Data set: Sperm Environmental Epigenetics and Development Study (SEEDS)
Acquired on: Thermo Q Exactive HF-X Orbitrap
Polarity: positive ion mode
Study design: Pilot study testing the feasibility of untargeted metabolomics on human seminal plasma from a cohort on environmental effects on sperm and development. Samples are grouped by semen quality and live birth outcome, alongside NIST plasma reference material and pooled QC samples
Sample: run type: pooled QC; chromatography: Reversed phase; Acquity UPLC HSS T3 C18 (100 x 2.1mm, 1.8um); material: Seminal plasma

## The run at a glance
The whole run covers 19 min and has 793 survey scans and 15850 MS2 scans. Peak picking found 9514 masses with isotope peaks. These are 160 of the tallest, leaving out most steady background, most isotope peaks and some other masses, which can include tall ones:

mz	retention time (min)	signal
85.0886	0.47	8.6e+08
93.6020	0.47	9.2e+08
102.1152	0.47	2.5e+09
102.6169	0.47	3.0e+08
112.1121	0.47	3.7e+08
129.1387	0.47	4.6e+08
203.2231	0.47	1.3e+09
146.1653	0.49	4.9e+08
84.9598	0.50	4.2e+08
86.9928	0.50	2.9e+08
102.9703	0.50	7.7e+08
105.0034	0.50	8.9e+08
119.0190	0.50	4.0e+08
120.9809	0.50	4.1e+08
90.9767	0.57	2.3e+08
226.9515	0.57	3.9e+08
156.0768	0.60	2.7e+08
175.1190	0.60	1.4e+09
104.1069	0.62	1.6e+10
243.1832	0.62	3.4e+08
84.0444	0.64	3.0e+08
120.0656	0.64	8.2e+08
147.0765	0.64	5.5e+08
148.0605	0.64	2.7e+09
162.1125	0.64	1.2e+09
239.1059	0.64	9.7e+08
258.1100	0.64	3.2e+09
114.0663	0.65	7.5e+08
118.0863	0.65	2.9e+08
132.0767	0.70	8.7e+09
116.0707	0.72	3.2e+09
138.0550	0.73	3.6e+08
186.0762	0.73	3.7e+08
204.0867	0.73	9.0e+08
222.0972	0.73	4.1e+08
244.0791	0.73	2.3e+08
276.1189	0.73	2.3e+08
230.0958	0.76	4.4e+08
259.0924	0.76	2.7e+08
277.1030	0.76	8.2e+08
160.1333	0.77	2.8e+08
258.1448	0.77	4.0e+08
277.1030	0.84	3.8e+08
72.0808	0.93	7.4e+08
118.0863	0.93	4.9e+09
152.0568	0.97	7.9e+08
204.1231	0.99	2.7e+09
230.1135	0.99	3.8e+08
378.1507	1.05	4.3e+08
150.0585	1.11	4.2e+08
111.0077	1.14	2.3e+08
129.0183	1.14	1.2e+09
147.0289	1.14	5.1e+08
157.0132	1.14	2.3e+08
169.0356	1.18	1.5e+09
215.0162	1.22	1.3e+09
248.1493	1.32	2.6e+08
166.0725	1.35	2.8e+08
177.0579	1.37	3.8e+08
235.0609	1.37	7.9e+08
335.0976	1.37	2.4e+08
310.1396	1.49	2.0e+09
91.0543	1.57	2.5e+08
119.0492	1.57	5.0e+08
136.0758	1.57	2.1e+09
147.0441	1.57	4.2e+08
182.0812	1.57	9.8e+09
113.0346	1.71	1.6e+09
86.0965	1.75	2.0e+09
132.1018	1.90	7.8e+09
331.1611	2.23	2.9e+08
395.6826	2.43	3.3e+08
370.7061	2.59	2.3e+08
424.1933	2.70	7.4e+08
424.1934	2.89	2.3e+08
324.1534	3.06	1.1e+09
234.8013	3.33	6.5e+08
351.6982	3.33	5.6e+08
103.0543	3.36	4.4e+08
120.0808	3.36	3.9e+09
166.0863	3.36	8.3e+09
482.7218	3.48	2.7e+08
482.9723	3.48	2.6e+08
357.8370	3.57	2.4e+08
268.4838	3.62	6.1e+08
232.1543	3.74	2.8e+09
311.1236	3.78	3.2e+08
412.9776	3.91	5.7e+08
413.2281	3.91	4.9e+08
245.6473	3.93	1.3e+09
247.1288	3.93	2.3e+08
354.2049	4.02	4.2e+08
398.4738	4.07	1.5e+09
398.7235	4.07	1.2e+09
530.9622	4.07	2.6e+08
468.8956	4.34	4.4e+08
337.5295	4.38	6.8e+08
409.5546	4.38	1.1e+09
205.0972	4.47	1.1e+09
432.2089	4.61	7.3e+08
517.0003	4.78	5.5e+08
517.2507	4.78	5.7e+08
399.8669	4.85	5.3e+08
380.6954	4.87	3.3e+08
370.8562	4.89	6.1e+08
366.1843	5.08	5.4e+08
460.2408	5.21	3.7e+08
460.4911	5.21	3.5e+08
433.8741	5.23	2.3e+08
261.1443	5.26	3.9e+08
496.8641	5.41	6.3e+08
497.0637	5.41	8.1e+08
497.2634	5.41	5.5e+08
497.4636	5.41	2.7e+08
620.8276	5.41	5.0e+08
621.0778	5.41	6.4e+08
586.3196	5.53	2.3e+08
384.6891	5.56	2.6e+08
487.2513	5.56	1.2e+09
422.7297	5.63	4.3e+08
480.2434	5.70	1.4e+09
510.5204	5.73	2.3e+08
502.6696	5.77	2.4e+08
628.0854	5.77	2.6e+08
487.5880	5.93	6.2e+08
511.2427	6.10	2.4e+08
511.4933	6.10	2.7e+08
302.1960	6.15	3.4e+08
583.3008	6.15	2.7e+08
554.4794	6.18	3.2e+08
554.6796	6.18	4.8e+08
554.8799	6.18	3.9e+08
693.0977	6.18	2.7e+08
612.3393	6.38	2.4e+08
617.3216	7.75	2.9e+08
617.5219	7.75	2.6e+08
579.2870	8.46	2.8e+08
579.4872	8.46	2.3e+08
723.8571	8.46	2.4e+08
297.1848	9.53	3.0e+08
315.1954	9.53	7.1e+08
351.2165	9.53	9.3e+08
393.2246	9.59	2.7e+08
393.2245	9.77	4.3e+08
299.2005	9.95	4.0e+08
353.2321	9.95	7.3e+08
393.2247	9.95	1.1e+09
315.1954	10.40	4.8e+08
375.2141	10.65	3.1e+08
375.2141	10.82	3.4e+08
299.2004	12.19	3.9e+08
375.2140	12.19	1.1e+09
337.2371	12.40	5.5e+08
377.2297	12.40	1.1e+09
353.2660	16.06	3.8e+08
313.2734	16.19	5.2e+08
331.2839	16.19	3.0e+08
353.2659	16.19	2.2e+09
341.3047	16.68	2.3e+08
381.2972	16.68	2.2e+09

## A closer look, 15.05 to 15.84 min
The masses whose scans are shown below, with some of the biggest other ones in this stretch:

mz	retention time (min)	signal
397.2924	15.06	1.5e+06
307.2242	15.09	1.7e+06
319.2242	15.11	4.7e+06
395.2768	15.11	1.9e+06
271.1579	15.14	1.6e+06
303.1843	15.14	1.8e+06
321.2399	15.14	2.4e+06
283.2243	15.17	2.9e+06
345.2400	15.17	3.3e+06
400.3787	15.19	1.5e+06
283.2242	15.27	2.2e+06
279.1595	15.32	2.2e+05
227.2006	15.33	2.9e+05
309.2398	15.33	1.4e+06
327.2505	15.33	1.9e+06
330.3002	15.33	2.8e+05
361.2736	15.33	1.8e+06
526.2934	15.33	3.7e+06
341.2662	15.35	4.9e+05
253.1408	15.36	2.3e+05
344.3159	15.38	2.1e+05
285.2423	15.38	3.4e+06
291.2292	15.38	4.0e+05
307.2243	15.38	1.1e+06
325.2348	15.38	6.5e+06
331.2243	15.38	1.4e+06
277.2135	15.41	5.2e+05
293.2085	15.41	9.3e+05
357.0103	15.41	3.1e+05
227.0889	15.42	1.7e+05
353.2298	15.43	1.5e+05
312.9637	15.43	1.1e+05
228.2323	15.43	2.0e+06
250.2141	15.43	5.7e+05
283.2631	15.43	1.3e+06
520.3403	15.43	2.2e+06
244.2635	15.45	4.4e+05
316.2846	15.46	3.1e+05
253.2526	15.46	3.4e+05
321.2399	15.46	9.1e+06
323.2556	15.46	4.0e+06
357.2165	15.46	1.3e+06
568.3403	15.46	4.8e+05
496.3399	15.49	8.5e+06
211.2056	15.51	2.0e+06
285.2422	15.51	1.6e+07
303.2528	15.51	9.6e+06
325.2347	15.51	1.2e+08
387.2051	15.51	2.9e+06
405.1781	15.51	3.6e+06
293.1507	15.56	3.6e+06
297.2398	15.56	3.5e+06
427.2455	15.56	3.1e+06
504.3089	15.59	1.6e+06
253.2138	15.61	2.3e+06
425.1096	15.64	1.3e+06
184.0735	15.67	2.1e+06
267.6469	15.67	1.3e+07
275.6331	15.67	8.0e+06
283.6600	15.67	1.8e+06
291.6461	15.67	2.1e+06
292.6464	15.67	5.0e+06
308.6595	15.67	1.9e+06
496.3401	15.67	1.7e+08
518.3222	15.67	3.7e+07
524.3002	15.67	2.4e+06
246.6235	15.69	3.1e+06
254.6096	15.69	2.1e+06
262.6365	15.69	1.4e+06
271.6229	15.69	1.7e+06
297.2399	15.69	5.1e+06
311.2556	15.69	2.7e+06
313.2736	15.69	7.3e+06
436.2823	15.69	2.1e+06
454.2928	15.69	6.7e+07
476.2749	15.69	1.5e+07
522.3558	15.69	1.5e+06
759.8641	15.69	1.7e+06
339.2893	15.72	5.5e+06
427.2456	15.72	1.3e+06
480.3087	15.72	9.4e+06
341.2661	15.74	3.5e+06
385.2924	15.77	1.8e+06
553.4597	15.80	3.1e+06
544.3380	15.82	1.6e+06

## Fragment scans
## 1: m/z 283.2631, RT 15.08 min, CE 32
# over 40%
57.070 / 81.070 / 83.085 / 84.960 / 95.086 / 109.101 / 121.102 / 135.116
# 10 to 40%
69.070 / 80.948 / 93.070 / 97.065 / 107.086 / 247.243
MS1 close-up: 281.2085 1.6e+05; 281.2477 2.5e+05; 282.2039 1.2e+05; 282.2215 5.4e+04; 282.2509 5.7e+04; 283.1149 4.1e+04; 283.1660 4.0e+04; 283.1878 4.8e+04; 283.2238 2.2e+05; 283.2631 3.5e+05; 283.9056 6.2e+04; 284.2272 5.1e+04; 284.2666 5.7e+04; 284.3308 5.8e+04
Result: Likely formula C18H34O2 ([M+H]+, ion C18H35O2+). (p = 0.78) The spectrum may be mixed.
Peaks:
- m/z 247.243 C18H31+ loss of 2 H2O
- m/z 135.116 C10H15+
- m/z 121.102 C9H13+
- m/z 109.101 C8H13+ loss of C10H22O2
- m/z 107.086 C8H11+
- m/z 97.065 C6H9O+ loss of C12H26O
- m/z 95.086 C7H11+ loss of C11H24O2
- m/z 93.070 C7H9+
- m/z 83.085 C6H11+
- m/z 81.070 C6H9+
- m/z 69.070 C5H9+
- m/z 57.070 C4H9+

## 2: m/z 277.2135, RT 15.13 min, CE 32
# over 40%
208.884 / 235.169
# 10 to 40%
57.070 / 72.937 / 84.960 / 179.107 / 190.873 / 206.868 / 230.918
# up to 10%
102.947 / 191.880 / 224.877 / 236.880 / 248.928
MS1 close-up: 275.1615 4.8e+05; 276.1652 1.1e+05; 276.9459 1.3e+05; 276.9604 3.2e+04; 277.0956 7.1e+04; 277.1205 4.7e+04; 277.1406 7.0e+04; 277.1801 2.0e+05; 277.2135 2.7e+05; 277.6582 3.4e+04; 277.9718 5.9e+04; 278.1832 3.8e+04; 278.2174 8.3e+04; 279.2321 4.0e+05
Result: Composition C16H30NaO2+; not identified further. Another ion of the same compound would help confirm this. The spectrum may be mixed.

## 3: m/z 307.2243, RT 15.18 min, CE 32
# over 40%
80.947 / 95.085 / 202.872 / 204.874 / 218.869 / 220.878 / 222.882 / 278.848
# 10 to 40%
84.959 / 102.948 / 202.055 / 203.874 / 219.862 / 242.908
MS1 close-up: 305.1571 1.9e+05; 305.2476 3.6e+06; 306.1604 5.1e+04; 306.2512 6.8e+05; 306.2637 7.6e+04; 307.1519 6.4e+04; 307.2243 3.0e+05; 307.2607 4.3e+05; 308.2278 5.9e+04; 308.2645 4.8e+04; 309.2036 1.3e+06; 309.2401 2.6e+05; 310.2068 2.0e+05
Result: Tentative composition C17H32NaO3+. Another ion of the same compound would help confirm this. The spectrum may be mixed.

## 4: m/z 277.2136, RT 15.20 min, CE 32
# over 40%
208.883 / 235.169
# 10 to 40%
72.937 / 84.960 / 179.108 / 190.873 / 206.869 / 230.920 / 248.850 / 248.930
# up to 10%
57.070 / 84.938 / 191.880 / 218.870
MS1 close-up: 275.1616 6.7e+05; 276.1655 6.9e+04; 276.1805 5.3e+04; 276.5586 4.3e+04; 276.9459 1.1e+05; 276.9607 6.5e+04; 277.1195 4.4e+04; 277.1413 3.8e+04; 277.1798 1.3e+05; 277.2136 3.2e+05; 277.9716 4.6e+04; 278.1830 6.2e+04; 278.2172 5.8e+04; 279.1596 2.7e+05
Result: Composition C16H30NaO2+; not identified further. Another ion of the same compound would help confirm this. The spectrum may be mixed.

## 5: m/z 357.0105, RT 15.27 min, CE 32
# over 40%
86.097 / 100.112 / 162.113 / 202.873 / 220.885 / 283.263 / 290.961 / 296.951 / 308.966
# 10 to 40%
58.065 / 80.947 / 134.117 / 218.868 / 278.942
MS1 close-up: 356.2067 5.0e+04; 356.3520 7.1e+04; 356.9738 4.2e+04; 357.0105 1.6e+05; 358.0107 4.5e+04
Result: Likely inorganic or metal-containing ion. This scan alone may not settle the call. (p = 0.78)

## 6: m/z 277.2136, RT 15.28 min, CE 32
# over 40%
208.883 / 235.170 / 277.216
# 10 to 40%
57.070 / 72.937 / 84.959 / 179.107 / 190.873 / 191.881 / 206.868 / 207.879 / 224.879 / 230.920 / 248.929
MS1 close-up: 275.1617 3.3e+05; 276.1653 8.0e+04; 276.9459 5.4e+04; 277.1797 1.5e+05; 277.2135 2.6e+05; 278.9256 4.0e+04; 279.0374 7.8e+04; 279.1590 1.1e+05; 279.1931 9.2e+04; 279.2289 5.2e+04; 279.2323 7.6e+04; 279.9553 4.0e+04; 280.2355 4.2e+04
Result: Composition C16H30NaO2+; not identified further. Another ion of the same compound would help confirm this. Some main peaks are unassigned, so the spectrum may be mixed.

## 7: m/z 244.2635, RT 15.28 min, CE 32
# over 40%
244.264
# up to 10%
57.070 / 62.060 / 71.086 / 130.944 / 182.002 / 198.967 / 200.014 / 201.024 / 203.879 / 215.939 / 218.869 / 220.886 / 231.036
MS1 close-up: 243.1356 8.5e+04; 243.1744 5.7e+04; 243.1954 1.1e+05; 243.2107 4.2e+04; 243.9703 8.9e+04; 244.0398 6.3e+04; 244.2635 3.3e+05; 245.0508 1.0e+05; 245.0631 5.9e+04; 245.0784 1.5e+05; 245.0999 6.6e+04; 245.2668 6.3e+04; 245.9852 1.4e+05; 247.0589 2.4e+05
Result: Likely formula C15H33NO ([M+H]+, ion C15H34NO+).

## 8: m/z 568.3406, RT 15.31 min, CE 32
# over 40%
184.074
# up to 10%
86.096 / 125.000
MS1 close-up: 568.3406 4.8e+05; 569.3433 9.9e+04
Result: [M+H]+ of LPC 22:6, C30H50NO7P (rule-based lipid annotation). Double-bond position and branching are not determined.
Peaks:
- m/z 184.074 C5H15NO4P+
- m/z 125.000 C2H6O4P+
- m/z 86.096 C5H12N+

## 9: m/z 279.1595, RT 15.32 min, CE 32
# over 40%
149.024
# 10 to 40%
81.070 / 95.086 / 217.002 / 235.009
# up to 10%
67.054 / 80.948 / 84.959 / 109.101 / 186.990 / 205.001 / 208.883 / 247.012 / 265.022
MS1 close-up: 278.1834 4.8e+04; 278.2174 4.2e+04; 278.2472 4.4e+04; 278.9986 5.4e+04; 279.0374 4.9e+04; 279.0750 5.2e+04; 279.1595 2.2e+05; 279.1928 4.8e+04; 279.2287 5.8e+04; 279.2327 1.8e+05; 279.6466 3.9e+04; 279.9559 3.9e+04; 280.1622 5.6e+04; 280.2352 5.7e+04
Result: Composition C16H23O4+; not identified further. (p = 0.99). Class: Benzene and substituted derivatives.
Peaks:
- m/z 149.024 C8H5O3+ loss of C8H18O
- m/z 109.101 C8H13+ loss of C8H10O4
- m/z 95.086 C7H11+ loss of C9H12O4
- m/z 81.070 C6H9+ loss of C10H14O4
- m/z 67.054 C5H7+
Possible structures for C16H22O4 [M+H]+ (probability):
- Dibutyl phthalate, CCCCOC(=O)c1ccccc1C(=O)OCCCC (10%)
- Diisobutyl phthalate, CC(C)COC(=O)c1ccccc1C(=O)OCC(C)C (4%)
- none of these (86%)

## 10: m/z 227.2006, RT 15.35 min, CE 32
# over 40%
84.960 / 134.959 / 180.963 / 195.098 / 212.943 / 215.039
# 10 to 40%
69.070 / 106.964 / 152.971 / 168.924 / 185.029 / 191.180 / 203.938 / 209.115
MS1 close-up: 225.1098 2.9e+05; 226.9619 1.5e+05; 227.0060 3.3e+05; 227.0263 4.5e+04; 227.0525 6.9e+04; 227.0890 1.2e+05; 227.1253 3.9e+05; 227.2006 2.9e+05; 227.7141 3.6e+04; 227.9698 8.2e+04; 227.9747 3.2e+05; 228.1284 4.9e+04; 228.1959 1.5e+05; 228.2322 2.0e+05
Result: Tentative composition C14H27O2+. This spectrum alone may not be enough to confirm it. Some main peaks are unassigned, so the spectrum may be mixed. The spectrum may be mixed.

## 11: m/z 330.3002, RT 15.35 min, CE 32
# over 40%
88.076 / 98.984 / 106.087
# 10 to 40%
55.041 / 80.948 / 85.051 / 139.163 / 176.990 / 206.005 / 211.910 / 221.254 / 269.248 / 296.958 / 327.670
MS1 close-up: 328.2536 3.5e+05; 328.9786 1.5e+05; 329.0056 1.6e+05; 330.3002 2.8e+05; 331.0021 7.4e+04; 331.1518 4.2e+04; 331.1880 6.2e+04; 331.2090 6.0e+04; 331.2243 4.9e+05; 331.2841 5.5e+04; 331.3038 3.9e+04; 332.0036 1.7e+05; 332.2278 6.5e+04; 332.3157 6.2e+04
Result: Fragments with one fitting formula: 106.087 C4H12NO2+, 88.076 C4H10NO+.

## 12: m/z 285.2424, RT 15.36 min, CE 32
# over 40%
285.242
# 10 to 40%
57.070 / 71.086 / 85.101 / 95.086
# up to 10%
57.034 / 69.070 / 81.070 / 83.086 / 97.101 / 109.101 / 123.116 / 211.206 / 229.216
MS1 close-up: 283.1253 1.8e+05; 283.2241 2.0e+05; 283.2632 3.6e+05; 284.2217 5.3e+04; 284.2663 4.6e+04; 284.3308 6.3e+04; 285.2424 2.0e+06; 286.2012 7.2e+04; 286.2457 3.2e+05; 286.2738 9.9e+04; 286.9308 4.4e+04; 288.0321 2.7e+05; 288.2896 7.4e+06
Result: Composition C17H33O3+; not identified further. (p = 1.00).
Peaks:
- m/z 285.242 C17H33O3+ precursor
- m/z 229.216 C14H29O2+ loss of C3H4O
- m/z 211.206 C14H27O+ loss of C3H6O2
- m/z 123.116 C9H15+ loss of C8H18O3
- m/z 109.101 C8H13+ loss of C9H20O3
- m/z 97.101 C7H13+ loss of C10H20O3
- m/z 95.086 C7H11+ loss of C10H22O3
- m/z 85.101 C6H13+
- m/z 83.086 C6H11+
- m/z 81.070 C6H9+
- m/z 71.086 C5H11+
- m/z 69.070 C5H9+
- m/z 57.070 C4H9+
- m/z 57.034 C3H5O+

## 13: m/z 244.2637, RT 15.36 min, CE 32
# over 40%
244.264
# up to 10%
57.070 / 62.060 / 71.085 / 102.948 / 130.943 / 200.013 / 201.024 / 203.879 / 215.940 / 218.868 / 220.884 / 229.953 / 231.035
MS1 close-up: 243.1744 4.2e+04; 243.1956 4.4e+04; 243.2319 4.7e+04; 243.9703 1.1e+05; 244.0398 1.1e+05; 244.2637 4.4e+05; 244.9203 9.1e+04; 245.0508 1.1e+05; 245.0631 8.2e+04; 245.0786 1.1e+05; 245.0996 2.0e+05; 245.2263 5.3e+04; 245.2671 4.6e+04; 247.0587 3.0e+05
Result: Likely formula C15H33NO ([M+H]+, ion C15H34NO+).

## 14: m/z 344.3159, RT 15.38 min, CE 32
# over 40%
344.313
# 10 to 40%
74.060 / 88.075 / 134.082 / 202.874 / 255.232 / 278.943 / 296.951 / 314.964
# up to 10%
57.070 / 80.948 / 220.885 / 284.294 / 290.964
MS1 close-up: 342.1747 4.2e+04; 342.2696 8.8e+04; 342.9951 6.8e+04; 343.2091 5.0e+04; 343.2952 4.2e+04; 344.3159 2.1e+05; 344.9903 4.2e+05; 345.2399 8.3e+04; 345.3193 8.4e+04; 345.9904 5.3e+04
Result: Precursor loses C2H4O2 to 284.294. Fragments with one fitting formula: 88.075 C4H10NO+, 74.060 C3H8NO+, 57.070 C4H9+. The spectrum may be mixed.

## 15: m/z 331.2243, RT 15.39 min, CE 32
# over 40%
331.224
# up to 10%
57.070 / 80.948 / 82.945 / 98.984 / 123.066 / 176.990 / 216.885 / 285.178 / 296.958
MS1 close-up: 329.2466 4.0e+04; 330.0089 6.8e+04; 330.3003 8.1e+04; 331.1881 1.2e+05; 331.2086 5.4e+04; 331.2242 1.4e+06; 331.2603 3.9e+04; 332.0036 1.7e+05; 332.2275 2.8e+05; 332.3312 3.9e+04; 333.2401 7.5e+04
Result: Tentative composition C19H32NaO3+. Another ion of the same compound would help confirm this.

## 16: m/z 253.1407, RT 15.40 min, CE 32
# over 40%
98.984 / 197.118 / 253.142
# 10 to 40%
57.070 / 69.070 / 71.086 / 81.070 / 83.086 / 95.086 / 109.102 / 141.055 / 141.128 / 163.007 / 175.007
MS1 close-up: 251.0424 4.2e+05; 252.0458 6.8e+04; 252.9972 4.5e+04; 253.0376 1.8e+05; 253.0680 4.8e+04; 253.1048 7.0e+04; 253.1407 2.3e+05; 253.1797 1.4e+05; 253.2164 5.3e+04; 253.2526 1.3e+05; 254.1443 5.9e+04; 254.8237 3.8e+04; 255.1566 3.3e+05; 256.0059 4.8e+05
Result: Tentative composition C12H22NaO4+. (p = 0.64) The spectrum may be mixed.
Peaks:
- m/z 253.142 C12H22NaO4+ precursor
- m/z 197.118 C11H17O3+
- m/z 141.128 C9H17O+ loss of C3H5NaO3
- m/z 141.055 C7H9O3+
- m/z 109.102 C8H13+ loss of C4H9NaO4
- m/z 95.086 C7H11+ loss of C5H11NaO4
- m/z 83.086 C6H11+ loss of C6H11NaO4
- m/z 81.070 C6H9+ loss of C6H13NaO4
- m/z 71.086 C5H11+ loss of C7H11NaO4
- m/z 69.070 C5H9+ loss of C7H13NaO4
- m/z 57.070 C4H9+ loss of C8H13NaO4
Possible structures for C12H22O4 [M+Na]+ (probability):
- Dodecanedioic acid, O=C(O)CCCCCCCCCCC(=O)O (37%)
- none of these (63%)

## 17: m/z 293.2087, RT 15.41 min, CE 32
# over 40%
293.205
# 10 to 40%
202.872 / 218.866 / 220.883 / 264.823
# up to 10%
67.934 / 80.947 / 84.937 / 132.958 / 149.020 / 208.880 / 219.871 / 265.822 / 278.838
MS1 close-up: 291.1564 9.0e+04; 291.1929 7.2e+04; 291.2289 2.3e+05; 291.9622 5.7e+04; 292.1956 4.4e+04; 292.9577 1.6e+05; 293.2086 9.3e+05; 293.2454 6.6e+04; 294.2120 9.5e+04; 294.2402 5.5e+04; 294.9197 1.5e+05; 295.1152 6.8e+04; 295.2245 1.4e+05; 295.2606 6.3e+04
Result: Likely inorganic or metal-containing ion. (p = 0.80)

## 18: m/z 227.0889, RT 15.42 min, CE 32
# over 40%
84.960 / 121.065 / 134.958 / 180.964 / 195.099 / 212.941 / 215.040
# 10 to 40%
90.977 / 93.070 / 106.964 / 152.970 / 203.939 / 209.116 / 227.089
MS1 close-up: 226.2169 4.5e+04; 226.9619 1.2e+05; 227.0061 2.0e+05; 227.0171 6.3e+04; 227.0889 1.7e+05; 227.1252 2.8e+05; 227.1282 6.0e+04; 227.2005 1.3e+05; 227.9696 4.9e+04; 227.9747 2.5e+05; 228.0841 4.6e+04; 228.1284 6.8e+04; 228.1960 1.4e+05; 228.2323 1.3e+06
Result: Tentative composition C9H16NaO5+. This spectrum alone may not be enough to confirm it. Some main peaks are unassigned, so the spectrum may be mixed. The spectrum may be mixed.

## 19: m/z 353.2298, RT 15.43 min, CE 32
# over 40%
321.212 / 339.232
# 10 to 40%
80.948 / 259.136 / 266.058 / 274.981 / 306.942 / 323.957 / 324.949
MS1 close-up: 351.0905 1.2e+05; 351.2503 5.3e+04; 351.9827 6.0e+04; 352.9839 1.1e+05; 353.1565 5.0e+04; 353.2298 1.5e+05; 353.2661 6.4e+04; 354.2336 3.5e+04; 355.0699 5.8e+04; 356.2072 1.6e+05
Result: Tentative composition C18H34NaO5+. Another ion of the same compound would help confirm this. Some main peaks are unassigned, so the spectrum may be mixed. The spectrum may be mixed.

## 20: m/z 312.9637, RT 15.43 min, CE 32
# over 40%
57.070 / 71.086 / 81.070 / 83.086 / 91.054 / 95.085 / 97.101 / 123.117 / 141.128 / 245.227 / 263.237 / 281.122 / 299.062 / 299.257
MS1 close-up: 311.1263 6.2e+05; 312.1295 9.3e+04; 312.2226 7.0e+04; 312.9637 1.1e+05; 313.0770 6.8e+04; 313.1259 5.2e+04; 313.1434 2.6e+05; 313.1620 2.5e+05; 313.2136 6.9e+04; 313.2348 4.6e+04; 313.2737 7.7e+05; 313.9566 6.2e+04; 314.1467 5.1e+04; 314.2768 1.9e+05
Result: Fragments with one fitting formula: 97.101 C7H13+, 95.085 C7H11+, 91.054 C7H7+, 83.086 C6H11+, 81.070 C6H9+, 71.086 C5H11+, 57.070 C4H9+. Commonly read as 91.054 (benzyl or tropylium), though other structures fit. The spectrum may be mixed.

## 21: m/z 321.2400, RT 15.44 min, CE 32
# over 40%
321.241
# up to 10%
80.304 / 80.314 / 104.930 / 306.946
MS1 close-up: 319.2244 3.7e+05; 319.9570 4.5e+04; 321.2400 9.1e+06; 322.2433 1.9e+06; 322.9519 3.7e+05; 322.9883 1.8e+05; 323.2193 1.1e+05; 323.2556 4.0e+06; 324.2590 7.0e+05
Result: Tentative composition C18H34NaO3+. This scan alone may not settle the call.

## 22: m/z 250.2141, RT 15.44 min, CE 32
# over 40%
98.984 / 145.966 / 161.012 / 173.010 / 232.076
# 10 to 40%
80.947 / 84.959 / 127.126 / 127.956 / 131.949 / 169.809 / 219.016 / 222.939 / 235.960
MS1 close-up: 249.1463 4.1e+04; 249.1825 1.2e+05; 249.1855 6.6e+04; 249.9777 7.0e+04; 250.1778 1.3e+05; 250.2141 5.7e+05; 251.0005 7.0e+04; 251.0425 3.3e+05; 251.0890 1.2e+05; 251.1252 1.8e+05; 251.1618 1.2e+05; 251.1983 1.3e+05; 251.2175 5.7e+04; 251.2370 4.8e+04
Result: Composition C14H29NNaO+; not identified further. Another ion of the same compound would help confirm this. Some main peaks are unassigned, so the spectrum may be mixed.

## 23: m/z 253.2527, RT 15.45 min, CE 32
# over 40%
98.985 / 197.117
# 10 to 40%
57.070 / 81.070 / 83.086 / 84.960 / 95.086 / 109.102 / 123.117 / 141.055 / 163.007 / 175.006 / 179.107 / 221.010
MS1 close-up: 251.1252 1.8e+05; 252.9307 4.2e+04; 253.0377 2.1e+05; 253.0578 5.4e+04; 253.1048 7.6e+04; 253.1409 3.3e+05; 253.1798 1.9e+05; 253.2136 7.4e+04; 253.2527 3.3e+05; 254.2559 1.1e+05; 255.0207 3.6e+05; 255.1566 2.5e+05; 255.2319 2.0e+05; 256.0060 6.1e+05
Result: Composition C17H33O+; not identified further. This scan alone may not settle the call. Some main peaks are unassigned, so the spectrum may be mixed. The spectrum may be mixed.

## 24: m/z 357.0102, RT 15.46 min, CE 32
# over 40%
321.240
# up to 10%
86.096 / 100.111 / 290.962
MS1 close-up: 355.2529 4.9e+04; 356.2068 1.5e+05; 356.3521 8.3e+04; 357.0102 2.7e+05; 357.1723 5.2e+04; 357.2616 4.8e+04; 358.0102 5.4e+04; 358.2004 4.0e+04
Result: Likely inorganic or metal-containing ion. This scan alone may not settle the call. (p = 0.78)

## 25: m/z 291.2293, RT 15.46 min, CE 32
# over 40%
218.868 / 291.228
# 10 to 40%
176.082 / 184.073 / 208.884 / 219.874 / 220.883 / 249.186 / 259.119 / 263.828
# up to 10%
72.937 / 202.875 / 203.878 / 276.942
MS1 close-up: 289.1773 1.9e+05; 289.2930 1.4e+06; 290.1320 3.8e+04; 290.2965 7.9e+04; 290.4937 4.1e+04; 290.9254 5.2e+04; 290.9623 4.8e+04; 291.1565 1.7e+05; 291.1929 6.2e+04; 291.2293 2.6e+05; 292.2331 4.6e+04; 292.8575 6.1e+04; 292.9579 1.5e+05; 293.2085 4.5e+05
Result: Composition C17H32NaO2+; not identified further. Another ion of the same compound would help confirm this. Some main peaks are unassigned, so the spectrum may be mixed. The spectrum may be mixed.

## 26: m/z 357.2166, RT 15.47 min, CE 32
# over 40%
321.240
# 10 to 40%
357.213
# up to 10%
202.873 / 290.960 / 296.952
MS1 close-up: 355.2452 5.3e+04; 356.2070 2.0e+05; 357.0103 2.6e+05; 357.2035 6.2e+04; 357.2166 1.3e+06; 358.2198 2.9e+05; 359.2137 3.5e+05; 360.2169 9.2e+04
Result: Tentative composition C18H35ClNaO3+. (p = 0.82).
Peaks:
- m/z 321.240 C18H34NaO3+ loss of HCl
Possible structures for C18H35ClO3 [M+Na]+ (probability):
- CCCCCCC(O)C(Cl)CCCCCCCCCC(=O)O (6%)
- CCCCCCC(Cl)C(O)CCCCCCCCCC(=O)O (3%)
- 9-Chloro-10-hydroxyoctadecanoic acid, CCCCCCCCC(O)C(Cl)CCCCCCCC(=O)O (3%)
- none of these (88%)

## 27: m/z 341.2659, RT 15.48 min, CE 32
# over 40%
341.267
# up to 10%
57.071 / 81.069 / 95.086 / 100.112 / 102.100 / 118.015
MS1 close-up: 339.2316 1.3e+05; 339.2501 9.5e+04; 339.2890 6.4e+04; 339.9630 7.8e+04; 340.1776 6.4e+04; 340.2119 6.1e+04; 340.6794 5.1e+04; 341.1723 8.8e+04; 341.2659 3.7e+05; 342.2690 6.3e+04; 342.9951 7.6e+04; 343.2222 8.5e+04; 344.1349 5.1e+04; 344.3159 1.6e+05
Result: Composition C18H38NaO4+; not identified further. May be an in-source fragment. (p = 0.91).
Peaks:
- m/z 341.267 C18H38NaO4+ precursor
- m/z 95.086 C7H11+
- m/z 81.069 C6H9+
- m/z 57.071 C4H9+

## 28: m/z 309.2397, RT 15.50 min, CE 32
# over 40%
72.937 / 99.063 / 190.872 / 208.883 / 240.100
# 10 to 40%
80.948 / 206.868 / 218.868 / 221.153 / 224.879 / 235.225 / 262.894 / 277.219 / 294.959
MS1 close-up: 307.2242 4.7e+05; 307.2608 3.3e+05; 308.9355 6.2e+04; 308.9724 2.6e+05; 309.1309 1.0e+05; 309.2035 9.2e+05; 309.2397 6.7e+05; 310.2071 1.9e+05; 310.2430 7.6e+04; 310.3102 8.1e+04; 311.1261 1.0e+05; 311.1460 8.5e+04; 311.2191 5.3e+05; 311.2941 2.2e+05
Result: No confident match or formula. The spectrum may be mixed.

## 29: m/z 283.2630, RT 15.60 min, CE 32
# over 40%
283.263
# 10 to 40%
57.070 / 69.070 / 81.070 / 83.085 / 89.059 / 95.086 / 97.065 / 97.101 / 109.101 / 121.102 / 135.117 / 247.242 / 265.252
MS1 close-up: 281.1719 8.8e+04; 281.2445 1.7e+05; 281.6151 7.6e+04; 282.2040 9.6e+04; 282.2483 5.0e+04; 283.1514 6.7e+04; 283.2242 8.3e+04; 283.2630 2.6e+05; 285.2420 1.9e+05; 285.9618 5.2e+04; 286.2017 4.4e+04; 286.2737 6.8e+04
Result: Composition C18H35O2+; not identified further. (p = 1.00).
Peaks:
- m/z 283.263 C18H35O2+ precursor
- m/z 265.252 C18H33O+ loss of H2O
- m/z 247.242 C18H31+ loss of 2 H2O
- m/z 135.117 C10H15+
- m/z 121.102 C9H13+
- m/z 109.101 C8H13+ loss of C10H22O2
- m/z 97.101 C7H13+ loss of C11H22O2
- m/z 97.065 C6H9O+ loss of C12H26O
- m/z 95.086 C7H11+ loss of C11H24O2
- m/z 83.085 C6H11+
- m/z 81.070 C6H9+
- m/z 69.070 C5H9+
- m/z 57.070 C4H9+

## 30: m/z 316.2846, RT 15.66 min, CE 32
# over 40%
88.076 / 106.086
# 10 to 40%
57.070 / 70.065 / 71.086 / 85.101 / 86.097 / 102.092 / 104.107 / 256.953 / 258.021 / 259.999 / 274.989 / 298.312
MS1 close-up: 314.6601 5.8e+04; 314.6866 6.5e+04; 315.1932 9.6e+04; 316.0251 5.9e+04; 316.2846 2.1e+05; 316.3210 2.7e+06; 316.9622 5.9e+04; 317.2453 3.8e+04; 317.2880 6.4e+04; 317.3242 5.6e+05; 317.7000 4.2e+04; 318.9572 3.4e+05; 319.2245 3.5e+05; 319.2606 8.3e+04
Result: Composition C18H38NO3+; not identified further. (p = 1.00).
Peaks:
- m/z 106.086 C4H12NO2+
- m/z 104.107 C5H14NO+
- m/z 102.092 C5H12NO+
- m/z 88.076 C4H10NO+
- m/z 86.097 C5H12N+
- m/z 85.101 C6H13+
- m/z 71.086 C5H11+
- m/z 70.065 C4H8N+
- m/z 57.070 C4H9+
Possible structures for C18H37NO3 [M+H]+ (probability):
- N,N-bis(2-hydroxyethyl)tetradecanamide, CCCCCCCCCCCCCC(=O)N(CCO)CCO (24%)
- none of these (76%)

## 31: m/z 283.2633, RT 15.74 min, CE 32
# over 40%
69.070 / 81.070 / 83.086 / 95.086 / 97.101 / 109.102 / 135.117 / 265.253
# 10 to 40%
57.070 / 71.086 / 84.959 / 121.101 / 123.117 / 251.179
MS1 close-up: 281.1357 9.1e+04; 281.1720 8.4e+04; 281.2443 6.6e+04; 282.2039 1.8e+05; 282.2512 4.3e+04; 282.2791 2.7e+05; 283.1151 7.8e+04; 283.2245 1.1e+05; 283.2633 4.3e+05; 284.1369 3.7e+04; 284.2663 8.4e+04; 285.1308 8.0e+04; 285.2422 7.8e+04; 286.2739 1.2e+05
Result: Likely formula C18H34O2 ([M+H]+, ion C18H35O2+). (p = 0.80).
Peaks:
- m/z 265.253 C18H33O+ loss of H2O
- m/z 135.117 C10H15+
- m/z 123.117 C9H15+ loss of C9H20O2
- m/z 121.101 C9H13+
- m/z 109.102 C8H13+ loss of C10H22O2
- m/z 97.101 C7H13+ loss of C11H22O2
- m/z 95.086 C7H11+ loss of C11H24O2
- m/z 83.086 C6H11+
- m/z 81.070 C6H9+
- m/z 71.086 C5H11+
- m/z 69.070 C5H9+
- m/z 57.070 C4H9+

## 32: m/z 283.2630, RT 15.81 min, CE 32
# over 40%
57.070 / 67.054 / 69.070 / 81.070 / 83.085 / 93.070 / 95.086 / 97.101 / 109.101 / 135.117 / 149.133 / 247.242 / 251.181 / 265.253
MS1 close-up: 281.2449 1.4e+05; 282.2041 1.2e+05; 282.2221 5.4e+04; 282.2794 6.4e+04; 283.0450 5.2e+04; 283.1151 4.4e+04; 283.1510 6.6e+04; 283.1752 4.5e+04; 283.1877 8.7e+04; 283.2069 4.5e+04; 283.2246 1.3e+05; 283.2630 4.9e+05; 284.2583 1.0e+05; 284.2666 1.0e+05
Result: Level 3: C18H34O2 | [M+H]+ | FA 18:1 or isomer. Compound class: fatty acid.
Peaks:
- m/z 265.253 C18H33O+ loss of H2O
- m/z 247.242 C18H31+ loss of 2 H2O
- m/z 149.133 C11H17+
- m/z 135.117 C10H15+
- m/z 109.101 C8H13+ loss of C10H22O2
- m/z 97.101 C7H13+ loss of C11H22O2
- m/z 95.086 C7H11+ loss of C11H24O2
- m/z 93.070 C7H9+
- m/z 83.085 C6H11+
- m/z 81.070 C6H9+
- m/z 69.070 C5H9+
- m/z 67.054 C5H7+
- m/z 57.070 C4H9+

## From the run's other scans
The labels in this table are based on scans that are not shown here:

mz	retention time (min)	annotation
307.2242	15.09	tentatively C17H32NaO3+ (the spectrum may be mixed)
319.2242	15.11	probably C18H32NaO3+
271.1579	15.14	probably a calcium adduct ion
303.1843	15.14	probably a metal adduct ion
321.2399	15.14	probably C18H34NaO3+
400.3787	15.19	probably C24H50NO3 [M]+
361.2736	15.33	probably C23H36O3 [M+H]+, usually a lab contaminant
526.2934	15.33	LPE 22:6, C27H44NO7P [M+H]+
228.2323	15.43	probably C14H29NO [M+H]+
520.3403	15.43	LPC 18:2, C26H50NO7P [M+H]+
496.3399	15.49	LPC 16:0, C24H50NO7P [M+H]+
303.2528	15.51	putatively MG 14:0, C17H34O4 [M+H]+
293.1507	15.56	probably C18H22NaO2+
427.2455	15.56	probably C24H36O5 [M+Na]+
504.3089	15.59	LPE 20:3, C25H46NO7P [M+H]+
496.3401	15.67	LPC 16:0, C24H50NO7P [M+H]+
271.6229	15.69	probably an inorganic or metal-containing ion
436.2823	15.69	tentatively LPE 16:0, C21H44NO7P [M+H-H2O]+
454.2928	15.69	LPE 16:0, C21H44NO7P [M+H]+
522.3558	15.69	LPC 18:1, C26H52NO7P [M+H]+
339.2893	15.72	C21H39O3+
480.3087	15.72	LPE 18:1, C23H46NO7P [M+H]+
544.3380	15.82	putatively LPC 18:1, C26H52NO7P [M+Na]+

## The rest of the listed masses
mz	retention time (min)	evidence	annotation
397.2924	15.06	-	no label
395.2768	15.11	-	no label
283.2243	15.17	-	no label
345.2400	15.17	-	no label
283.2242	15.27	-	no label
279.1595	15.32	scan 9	C16H23O4+
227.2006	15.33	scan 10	tentatively C14H27O2+ (the spectrum may be mixed)
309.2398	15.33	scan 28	no label
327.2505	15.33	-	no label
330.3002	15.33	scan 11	no label
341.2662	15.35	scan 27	probably C18H38NaO4+
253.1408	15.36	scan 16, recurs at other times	tentatively C12H22NaO4+ (the spectrum may be mixed) (perhaps background, or a peak's tail)
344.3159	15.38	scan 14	no label
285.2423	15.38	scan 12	C17H33O3+
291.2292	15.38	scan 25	probably C17H32NaO2+ (the spectrum may be mixed)
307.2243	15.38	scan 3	tentatively C17H32NaO3+ (the spectrum may be mixed)
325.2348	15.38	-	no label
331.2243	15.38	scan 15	tentatively C19H32NaO3+
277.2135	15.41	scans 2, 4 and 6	probably C16H30NaO2+ (the spectrum may be mixed)
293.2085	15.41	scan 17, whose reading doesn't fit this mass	no label
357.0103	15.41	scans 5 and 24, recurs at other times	probably an inorganic or metal-containing ion (perhaps background, or a peak's tail)
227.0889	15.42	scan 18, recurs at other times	tentatively C9H16NaO5+ (the spectrum may be mixed) (perhaps background, or a peak's tail)
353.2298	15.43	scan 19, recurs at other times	tentatively C18H34NaO5+ (the spectrum may be mixed) (perhaps background, or a peak's tail)
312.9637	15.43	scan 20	no label
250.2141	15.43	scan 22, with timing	probably [M+Na]+ of the molecule that gives 228.2323 (C14H29NO)
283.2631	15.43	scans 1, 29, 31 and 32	tentatively FA 18:1 or an isomer, C18H34O2 [M+H]+
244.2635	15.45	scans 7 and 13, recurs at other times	probably C15H33NO [M+H]+ (perhaps background, or a peak's tail)
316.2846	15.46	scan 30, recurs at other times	C18H38NO3+ (perhaps background, or a peak's tail)
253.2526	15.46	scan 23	probably C17H33O+ (the spectrum may be mixed)
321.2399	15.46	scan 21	tentatively C18H34NaO3+
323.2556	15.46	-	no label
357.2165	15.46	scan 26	tentatively C18H35ClNaO3+
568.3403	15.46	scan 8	LPC 22:6, C30H50NO7P [M+H]+
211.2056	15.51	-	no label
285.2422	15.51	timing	probably [M+H-H2O]+ of the molecule that gives 303.2528 (putatively MG 14:0)
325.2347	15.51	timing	probably [M+Na]+ of the molecule that gives 303.2528 (putatively MG 14:0)
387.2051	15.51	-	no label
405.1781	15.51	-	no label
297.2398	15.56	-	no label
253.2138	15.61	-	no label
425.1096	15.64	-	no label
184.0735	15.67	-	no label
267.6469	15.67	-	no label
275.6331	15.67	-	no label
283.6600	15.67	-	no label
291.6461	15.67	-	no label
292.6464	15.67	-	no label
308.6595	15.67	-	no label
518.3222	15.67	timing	probably [M+Na]+ of the molecule that gives 496.3401 (LPC 16:0)
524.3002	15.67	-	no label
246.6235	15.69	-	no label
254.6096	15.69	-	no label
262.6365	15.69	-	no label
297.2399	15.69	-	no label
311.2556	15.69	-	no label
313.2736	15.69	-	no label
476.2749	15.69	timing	probably [M+Na]+ of the molecule that gives 454.2928 (LPE 16:0)
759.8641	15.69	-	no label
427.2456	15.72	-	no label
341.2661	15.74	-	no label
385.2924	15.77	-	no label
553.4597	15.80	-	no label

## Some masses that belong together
- At 15.43 min, 2 masses probably come from one molecule, C14H29NO: 228.2323 [M+H]+ and 250.2141 [M+Na]+.
- At 15.51 min, 3 masses probably come from one molecule, putatively MG 14:0 (C17H34O4): 303.2528 [M+H]+, 325.2347 [M+Na]+ and 285.2422 [M+H-H2O]+.
- At 15.67 min, 2 masses probably come from one molecule, LPC 16:0 (C24H50NO7P): 496.3401 [M+H]+ and 518.3222 [M+Na]+.
- At 15.69 min, 2 masses probably come from one molecule, LPE 16:0 (C21H44NO7P): 454.2928 [M+H]+ and 476.2749 [M+Na]+.